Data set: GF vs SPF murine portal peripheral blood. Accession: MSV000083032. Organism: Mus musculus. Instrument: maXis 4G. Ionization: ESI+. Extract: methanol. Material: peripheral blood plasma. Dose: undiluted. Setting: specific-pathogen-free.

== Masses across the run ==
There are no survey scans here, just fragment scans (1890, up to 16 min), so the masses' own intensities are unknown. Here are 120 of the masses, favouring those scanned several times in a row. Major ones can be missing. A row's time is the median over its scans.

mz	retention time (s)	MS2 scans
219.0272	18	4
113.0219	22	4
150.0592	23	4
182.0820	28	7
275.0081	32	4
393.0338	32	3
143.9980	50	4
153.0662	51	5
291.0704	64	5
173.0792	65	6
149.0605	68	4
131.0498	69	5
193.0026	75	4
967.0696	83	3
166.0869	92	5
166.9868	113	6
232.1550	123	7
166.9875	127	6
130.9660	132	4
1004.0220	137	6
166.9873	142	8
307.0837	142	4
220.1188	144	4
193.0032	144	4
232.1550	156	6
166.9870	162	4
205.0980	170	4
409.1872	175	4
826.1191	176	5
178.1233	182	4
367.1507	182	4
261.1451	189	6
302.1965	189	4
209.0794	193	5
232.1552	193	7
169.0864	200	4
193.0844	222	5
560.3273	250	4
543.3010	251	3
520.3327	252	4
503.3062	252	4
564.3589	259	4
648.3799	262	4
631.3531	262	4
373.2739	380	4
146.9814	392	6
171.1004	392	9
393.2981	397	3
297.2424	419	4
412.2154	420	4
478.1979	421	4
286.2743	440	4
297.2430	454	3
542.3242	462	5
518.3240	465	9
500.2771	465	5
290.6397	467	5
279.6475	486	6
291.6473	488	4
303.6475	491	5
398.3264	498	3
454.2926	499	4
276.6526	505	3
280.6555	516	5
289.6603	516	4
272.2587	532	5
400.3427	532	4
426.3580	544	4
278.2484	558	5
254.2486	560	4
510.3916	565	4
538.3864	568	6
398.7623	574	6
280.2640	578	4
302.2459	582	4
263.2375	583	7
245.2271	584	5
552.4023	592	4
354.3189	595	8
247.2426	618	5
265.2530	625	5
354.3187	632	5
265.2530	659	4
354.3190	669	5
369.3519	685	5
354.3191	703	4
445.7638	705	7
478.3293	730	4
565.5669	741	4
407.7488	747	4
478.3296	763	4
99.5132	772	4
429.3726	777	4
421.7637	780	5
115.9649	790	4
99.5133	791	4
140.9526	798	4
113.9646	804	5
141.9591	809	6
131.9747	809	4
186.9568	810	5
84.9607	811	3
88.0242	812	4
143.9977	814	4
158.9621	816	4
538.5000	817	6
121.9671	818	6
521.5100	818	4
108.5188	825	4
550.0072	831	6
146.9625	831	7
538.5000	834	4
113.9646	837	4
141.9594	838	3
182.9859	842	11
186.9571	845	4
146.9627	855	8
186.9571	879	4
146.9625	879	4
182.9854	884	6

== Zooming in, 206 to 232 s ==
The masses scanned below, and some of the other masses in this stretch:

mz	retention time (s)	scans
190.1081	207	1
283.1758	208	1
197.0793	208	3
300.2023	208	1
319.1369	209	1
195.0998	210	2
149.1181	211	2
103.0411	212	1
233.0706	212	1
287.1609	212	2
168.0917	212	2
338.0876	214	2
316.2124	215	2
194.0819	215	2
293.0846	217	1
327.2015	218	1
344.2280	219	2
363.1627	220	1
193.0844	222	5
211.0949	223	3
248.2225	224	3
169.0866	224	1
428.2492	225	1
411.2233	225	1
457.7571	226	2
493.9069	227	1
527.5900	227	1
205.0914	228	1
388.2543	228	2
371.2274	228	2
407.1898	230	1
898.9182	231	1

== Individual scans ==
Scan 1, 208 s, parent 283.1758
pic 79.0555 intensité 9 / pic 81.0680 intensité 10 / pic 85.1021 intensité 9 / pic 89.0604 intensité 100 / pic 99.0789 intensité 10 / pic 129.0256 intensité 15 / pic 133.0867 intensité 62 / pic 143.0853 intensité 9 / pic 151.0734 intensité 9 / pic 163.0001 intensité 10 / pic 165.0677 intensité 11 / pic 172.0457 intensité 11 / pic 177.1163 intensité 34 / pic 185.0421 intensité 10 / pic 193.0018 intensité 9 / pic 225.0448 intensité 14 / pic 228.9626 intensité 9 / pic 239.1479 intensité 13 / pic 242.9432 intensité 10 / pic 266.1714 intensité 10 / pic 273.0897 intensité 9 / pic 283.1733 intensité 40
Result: Tentatively Hexaethylene glycol, OCCOCCOCCOCCOCCOCCO (C12H26O7, [M+H]+). Estimated probability 0.56.
Annotated peaks: 133.0867 = C6H13O3+; 89.0604 = C4H9O2+; 85.1021 = C6H13+; 79.0555 = C6H7+
Structure candidates for C12H26O7 [M+H]+, most likely first: Hexaethylene glycol, OCCOCCOCCOCCOCCOCCO 0.56; other 0.44

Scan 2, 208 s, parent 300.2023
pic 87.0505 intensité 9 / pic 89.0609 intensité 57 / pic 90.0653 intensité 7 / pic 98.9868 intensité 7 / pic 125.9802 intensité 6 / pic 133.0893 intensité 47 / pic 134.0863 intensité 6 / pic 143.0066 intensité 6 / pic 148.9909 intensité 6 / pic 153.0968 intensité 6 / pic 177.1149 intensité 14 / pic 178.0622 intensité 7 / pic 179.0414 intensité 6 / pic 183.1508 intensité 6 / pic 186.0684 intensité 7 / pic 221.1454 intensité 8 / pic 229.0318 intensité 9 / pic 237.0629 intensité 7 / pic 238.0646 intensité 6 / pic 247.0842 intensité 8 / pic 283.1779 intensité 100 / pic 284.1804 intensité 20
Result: Appears at about the same time as scan 1, and the two masses fit one molecule, C12H26O7, as [M+H]+ there and [M+NH4]+ here. The ion is then C12H30NO7+.
Annotated peaks: 283.1779 = C12H27O7+ loss of NH3; 89.0609 = C4H9O2+

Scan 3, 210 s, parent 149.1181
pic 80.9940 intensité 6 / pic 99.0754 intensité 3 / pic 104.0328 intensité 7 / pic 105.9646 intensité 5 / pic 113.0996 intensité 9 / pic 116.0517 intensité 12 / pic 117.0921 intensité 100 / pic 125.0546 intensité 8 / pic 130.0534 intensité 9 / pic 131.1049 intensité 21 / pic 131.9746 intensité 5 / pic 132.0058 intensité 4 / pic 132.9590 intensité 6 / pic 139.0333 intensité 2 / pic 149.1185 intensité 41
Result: Precursor loses CH4O to 117.0921. Small ions: 117.0921 C6H13O2+. No formula scored well. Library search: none.

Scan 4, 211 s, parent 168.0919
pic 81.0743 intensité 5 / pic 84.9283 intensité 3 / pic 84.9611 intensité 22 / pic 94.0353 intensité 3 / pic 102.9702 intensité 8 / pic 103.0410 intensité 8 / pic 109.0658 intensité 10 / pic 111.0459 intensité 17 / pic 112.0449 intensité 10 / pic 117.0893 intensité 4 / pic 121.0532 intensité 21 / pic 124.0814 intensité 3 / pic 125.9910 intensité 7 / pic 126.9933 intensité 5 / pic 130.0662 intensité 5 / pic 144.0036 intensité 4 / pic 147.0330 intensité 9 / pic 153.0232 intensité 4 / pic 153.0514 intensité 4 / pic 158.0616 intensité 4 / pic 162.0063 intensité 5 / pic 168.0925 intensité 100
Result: Small ions: 109.0658 C7H9O+. No formula scored well. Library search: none.

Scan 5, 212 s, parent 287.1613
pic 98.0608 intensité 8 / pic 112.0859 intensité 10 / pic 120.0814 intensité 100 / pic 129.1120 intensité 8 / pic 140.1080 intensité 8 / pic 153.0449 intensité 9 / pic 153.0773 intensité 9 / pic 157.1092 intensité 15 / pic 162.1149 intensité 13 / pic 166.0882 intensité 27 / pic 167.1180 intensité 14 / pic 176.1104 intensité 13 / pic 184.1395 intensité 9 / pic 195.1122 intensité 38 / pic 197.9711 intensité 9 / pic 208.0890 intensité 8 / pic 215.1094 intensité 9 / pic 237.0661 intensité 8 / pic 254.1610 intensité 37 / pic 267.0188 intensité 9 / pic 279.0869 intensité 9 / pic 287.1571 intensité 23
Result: Small ions: 157.1092 C6H13N4O+, 140.1080 C8H14NO+, 120.0814 C8H10N+, 98.0608 C5H8NO+. Commonly read as 120.0814 (phenylalanine immonium), though other structures fit. No formula scored well. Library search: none.

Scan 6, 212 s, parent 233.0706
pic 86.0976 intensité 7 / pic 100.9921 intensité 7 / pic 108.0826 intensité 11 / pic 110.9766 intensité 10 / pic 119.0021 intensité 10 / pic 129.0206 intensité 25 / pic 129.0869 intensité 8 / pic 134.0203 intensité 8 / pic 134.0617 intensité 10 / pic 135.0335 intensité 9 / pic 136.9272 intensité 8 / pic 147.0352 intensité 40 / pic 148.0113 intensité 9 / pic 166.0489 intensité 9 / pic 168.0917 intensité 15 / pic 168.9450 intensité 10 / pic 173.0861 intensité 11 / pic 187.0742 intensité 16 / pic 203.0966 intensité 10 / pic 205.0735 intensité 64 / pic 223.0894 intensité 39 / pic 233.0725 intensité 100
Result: Best ion formula, uncertain: C15H9N2O+. This scan alone may not settle the call.

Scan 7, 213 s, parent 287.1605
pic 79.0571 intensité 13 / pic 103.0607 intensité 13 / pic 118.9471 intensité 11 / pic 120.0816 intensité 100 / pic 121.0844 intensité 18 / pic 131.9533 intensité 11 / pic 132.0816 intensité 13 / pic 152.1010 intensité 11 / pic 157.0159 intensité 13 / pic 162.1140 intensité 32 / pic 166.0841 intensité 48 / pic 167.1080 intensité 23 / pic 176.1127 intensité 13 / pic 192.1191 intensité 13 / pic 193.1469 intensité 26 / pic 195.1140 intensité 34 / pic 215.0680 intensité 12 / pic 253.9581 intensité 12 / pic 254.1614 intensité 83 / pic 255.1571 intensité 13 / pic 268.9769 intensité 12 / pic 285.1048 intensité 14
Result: Small ions: 167.1080 C10H15O2+, 162.1140 C7H16NO3+, 132.0816 C9H10N+, 120.0816 C8H10N+. Commonly read as 120.0816 (phenylalanine immonium), though other structures fit. No formula scored well. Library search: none.

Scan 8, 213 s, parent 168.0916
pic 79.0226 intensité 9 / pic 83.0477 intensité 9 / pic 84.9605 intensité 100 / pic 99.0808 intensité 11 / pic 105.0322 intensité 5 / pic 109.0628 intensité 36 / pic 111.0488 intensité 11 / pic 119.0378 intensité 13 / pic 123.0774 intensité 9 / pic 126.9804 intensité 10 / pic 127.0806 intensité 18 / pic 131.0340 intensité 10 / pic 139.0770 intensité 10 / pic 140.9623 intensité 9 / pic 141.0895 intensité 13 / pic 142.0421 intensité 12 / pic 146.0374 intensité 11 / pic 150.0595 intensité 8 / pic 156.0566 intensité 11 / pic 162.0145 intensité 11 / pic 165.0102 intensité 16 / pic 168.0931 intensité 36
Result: Small ions: 99.0808 C6H11O+. No formula scored well. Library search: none.

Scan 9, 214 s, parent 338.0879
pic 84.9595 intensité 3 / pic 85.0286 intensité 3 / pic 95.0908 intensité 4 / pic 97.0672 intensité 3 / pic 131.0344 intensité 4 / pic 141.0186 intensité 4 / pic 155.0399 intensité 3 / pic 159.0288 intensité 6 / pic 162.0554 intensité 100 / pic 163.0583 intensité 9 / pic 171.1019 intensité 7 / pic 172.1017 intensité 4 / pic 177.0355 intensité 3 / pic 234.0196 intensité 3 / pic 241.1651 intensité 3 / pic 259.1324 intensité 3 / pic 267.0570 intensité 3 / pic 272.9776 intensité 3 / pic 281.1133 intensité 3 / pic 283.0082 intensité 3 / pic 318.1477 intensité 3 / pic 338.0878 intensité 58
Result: Best ion formula, uncertain: C15H16NO8+. Estimated probability 0.62. Likely class: Organooxygen compounds.
Annotated peaks: 338.0878 = C15H16NO8+ (precursor); 162.0554 = C9H8NO2+; 159.0288 = C6H7O5+; 141.0186 = C6H5O4+; 131.0344 = C5H7O4+

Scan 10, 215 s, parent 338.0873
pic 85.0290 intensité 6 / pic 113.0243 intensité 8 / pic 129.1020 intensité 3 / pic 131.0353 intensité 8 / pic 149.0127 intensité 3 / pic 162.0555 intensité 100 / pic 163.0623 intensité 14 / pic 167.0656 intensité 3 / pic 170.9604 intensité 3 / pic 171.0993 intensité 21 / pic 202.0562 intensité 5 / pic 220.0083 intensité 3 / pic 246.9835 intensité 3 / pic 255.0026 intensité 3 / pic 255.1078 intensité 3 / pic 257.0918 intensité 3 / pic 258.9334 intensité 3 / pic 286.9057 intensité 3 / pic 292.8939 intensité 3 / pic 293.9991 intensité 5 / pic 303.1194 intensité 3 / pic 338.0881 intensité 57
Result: C15H16NO8+; most likely C15H15NO8 as [M+H]+. No structure assigned. Estimated probability 0.79. Likely class: Organooxygen compounds.
Annotated peaks: 338.0881 = C15H16NO8+ (precursor); 162.0555 = C9H8NO2+; 131.0353 = C5H7O4+; 113.0243 = C5H5O3+; 85.0290 = C4H5O2+

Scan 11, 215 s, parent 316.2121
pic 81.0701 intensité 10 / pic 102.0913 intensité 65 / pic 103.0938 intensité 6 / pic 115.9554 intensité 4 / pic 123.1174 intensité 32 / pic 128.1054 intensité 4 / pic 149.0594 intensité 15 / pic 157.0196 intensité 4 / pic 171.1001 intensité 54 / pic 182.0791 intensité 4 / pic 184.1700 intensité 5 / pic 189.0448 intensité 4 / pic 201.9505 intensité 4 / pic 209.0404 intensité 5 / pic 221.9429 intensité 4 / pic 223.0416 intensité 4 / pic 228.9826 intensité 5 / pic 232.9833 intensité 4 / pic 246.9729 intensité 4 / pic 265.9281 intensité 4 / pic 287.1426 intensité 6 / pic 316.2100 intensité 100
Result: Small ions: 123.1174 C9H15+, 81.0701 C6H9+. No formula scored well. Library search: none.

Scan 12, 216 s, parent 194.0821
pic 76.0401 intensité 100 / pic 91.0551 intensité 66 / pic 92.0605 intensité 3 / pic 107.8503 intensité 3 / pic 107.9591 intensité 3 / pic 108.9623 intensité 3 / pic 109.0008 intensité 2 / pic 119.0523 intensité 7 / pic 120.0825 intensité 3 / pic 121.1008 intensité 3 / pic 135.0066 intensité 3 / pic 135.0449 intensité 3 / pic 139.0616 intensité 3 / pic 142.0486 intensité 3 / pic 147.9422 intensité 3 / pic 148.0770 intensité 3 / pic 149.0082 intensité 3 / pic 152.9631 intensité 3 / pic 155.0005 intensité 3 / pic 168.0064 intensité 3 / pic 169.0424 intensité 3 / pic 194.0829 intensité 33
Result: Small ions: 91.0551 C7H7+, 76.0401 C2H6NO2+. Commonly read as 91.0551 (benzyl or tropylium), though other structures fit. No formula scored well. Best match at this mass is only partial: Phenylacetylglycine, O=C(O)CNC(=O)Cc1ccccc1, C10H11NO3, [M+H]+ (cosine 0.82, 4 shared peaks).

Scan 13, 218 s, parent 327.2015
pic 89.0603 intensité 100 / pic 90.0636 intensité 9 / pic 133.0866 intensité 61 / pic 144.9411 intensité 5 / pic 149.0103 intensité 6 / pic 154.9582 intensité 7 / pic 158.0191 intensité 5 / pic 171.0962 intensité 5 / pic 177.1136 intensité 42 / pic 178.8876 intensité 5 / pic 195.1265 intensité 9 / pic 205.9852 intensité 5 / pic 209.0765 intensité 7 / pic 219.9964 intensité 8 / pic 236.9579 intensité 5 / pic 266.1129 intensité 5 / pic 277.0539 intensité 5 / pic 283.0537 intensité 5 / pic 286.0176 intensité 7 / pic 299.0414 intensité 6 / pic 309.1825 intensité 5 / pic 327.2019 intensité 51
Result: C14H30O8, seen as [M+H]+; assigned to heptaethylene glycol, OCCOCCOCCOCCOCCOCCOCCO. Estimated probability 1.00. Likely class: Organooxygen compounds.
Annotated peaks: 327.2019 = C14H31O8+ (precursor); 177.1136 = C8H17O4+ (*CCOCCOCCOCCO); 133.0866 = C6H13O3+ (*CCOCCOCCO); 89.0603 = C4H9O2+ (*CCOCCO)
Structure candidates for C14H30O8 [M+H]+, most likely first: heptaethylene glycol, OCCOCCOCCOCCOCCOCCOCCO 1.00; other 0.00

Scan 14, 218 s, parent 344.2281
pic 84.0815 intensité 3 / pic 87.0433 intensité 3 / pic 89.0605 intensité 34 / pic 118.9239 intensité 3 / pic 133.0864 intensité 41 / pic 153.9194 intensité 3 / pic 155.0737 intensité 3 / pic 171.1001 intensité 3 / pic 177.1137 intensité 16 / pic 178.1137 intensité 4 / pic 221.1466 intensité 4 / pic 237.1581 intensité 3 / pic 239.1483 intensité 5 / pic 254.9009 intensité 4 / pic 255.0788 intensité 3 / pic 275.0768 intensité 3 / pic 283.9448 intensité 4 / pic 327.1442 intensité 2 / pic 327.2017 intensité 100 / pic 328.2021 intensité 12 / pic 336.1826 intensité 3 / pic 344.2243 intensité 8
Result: Appears at about the same time as scan 13, and together they fit one molecule, C14H30O8, as [M+H]+ there and [M+NH4]+ here. That would make the ion C14H34NO8+.

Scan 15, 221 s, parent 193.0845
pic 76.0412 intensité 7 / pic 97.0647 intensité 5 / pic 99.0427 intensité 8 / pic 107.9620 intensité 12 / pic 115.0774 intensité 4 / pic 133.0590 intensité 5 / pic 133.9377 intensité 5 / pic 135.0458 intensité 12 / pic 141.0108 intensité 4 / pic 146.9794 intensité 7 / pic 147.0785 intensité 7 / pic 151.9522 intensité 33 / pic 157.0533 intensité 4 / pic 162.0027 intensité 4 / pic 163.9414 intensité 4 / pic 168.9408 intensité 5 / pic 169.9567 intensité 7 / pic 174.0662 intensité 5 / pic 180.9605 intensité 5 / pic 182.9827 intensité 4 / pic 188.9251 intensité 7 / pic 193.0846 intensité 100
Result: Reads as inorganic or metal-containing ion. This scan alone may not settle the call. Estimated probability 0.78.

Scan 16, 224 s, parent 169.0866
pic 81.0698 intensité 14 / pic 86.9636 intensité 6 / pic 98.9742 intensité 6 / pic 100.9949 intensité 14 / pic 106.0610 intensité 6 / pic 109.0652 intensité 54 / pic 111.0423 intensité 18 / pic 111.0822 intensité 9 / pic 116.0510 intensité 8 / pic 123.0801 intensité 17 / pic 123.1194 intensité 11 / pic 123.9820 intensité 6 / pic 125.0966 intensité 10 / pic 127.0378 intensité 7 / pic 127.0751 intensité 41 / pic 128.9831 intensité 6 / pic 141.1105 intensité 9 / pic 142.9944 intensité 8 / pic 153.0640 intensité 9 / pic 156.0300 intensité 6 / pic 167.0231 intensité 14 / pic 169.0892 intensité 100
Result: Precursor loses CO2 to 125.0966, C2H4O2 to 109.0652. Small ions: 125.0966 C8H13O+, 109.0652 C7H9O+, 81.0698 C6H9+. No formula scored well. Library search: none.

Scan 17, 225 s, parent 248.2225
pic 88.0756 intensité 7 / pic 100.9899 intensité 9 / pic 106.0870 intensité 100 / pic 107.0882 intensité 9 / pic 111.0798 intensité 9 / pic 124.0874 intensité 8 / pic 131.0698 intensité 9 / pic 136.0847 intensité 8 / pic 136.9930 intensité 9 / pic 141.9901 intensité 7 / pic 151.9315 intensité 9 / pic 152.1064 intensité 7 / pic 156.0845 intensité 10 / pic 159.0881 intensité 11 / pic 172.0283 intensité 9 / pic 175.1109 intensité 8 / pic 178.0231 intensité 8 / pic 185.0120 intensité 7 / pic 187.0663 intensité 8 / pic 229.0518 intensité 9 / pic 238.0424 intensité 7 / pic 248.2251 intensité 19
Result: Best ion formula, uncertain: C13H30NO3+. Estimated probability 0.53.
Annotated peaks: 248.2251 = C13H30NO3+ (precursor); 106.0870 = C4H12NO2+; 88.0756 = C4H10NO+

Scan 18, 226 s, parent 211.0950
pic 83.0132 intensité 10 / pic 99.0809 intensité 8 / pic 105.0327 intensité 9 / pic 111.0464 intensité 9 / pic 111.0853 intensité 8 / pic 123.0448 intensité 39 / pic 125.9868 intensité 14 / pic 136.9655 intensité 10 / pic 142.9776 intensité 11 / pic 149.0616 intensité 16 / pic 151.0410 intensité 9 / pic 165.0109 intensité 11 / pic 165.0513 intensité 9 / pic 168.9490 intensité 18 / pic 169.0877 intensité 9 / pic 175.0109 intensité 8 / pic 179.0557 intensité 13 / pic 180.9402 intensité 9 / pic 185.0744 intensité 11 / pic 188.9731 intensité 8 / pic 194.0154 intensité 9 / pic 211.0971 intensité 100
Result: Small ions: 99.0809 C6H11O+, 83.0132 C4H3O2+. No formula scored well. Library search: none.

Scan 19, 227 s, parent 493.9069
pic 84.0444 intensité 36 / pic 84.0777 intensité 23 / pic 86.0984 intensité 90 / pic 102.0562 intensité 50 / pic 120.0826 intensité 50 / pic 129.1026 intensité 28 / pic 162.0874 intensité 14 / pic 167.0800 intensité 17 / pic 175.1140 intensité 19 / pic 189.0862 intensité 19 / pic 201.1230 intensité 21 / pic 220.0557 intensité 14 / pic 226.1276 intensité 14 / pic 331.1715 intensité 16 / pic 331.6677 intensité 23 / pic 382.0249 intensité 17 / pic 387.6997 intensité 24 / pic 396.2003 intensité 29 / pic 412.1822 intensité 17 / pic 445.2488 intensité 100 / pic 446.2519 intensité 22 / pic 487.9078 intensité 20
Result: Small ions: 102.0562 C4H8NO2+, 84.0444 C4H6NO+. Commonly read as 84.0444 (glutamate or glutamine fragment), though other structures fit. No formula scored well. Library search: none.

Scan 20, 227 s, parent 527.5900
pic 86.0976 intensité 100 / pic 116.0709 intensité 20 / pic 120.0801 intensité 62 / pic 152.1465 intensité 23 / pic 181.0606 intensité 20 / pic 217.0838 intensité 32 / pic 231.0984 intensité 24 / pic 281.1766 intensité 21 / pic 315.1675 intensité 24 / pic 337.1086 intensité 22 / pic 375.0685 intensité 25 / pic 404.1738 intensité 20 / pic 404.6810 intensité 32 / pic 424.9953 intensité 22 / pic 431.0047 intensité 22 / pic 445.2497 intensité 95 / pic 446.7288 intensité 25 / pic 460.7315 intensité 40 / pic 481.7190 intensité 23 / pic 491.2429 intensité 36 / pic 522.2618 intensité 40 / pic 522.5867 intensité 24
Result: Small ions: 116.0709 C5H10NO2+, 86.0976 C5H12N+. Commonly read as 86.0976 (leucine or isoleucine immonium), though other structures fit. No formula scored well. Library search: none.

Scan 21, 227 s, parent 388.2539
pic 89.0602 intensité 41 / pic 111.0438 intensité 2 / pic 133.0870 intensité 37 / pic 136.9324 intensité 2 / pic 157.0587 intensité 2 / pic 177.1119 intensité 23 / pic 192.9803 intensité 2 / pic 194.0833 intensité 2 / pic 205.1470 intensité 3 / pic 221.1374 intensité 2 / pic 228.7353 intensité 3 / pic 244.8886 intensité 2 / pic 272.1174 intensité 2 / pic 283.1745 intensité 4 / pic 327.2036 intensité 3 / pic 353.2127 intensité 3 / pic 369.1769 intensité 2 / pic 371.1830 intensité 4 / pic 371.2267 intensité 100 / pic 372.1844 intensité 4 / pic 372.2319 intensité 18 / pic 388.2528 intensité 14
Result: Best ion formula, uncertain: C16H38NO9+. This scan alone may not settle the call.

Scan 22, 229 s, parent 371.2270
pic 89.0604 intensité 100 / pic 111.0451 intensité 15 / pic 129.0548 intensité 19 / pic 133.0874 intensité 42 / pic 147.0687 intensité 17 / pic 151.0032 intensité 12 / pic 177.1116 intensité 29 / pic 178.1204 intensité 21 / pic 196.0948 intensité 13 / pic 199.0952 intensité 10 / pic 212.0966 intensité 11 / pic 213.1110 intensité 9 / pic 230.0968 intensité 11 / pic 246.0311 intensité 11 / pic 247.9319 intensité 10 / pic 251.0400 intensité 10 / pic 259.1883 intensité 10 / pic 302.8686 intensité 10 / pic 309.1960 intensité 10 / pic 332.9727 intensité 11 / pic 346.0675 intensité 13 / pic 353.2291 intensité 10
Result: Best ion formula, uncertain: C16H35O9+. This scan alone may not settle the call. Estimated probability 0.77.
Annotated peaks: 133.0874 = C6H13O3+; 129.0548 = C6H9O3+; 111.0451 = C6H7O2+; 89.0604 = C4H9O2+

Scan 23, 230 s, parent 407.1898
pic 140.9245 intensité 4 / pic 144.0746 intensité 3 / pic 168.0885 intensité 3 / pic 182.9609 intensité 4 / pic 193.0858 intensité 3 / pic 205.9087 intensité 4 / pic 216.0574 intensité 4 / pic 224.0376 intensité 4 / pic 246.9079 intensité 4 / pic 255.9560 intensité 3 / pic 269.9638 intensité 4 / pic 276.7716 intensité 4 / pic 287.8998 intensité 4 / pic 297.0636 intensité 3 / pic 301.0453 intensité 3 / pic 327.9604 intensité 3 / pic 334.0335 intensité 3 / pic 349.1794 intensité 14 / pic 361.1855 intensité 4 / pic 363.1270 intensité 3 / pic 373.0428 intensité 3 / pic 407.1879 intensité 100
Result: Precursor loses CH2O2 to 361.1855. No formula scored well. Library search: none.

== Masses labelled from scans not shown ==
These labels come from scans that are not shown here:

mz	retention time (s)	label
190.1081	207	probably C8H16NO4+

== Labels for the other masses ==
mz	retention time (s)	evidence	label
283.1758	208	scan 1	tentatively Hexaethylene glycol, C12H26O7 [M+H]+, usually a lab contaminant
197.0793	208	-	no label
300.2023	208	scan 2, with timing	probably [M+NH4]+ of the molecule that gives 283.1758 (tentatively Hexaethylene glycol), usually a lab contaminant
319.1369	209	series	probably a PEG-type polymer or detergent, in a series 44.026 Da apart in neutral mass
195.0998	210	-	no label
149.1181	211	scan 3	no label
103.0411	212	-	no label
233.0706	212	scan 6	tentatively C15H9N2O+
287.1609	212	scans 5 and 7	no label
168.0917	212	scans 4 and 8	no label
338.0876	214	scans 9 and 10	probably C15H15NO8 [M+H]+
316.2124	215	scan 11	no label
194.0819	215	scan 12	no label
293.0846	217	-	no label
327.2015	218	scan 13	heptaethylene glycol, C14H30O8 [M+H]+, usually a lab contaminant
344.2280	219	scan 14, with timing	probably [M+NH4]+ of the molecule that gives 327.2015 (heptaethylene glycol), usually a lab contaminant
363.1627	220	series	probably a PEG-type polymer or detergent, in a series 44.026 Da apart in neutral mass
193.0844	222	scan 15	probably an inorganic or metal-containing ion
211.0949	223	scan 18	no label
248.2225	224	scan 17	tentatively C13H30NO3+
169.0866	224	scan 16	no label
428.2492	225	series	probably a PEG-type polymer or detergent, in a series 44.026 Da apart in neutral mass
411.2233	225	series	probably a PEG-type polymer or detergent, in a series 44.026 Da apart in neutral mass
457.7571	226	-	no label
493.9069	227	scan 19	no label
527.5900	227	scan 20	no label
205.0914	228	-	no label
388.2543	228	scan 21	tentatively C16H38NO9+
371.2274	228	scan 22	tentatively C16H35O9+, in a PEG-type series, so probably a contaminant
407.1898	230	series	probably a PEG-type polymer or detergent, in a series 44.026 Da apart in neutral mass
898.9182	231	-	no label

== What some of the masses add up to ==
- At 208 s, 2 masses probably come from one molecule, tentatively Hexaethylene glycol (C12H26O7), usually a lab contaminant: 283.1758 [M+H]+ and 300.2023 [M+NH4]+.
- At 218 s, 2 masses probably come from one molecule, heptaethylene glycol (C14H30O8), usually a lab contaminant: 327.2015 [M+H]+ and 344.2280 [M+NH4]+.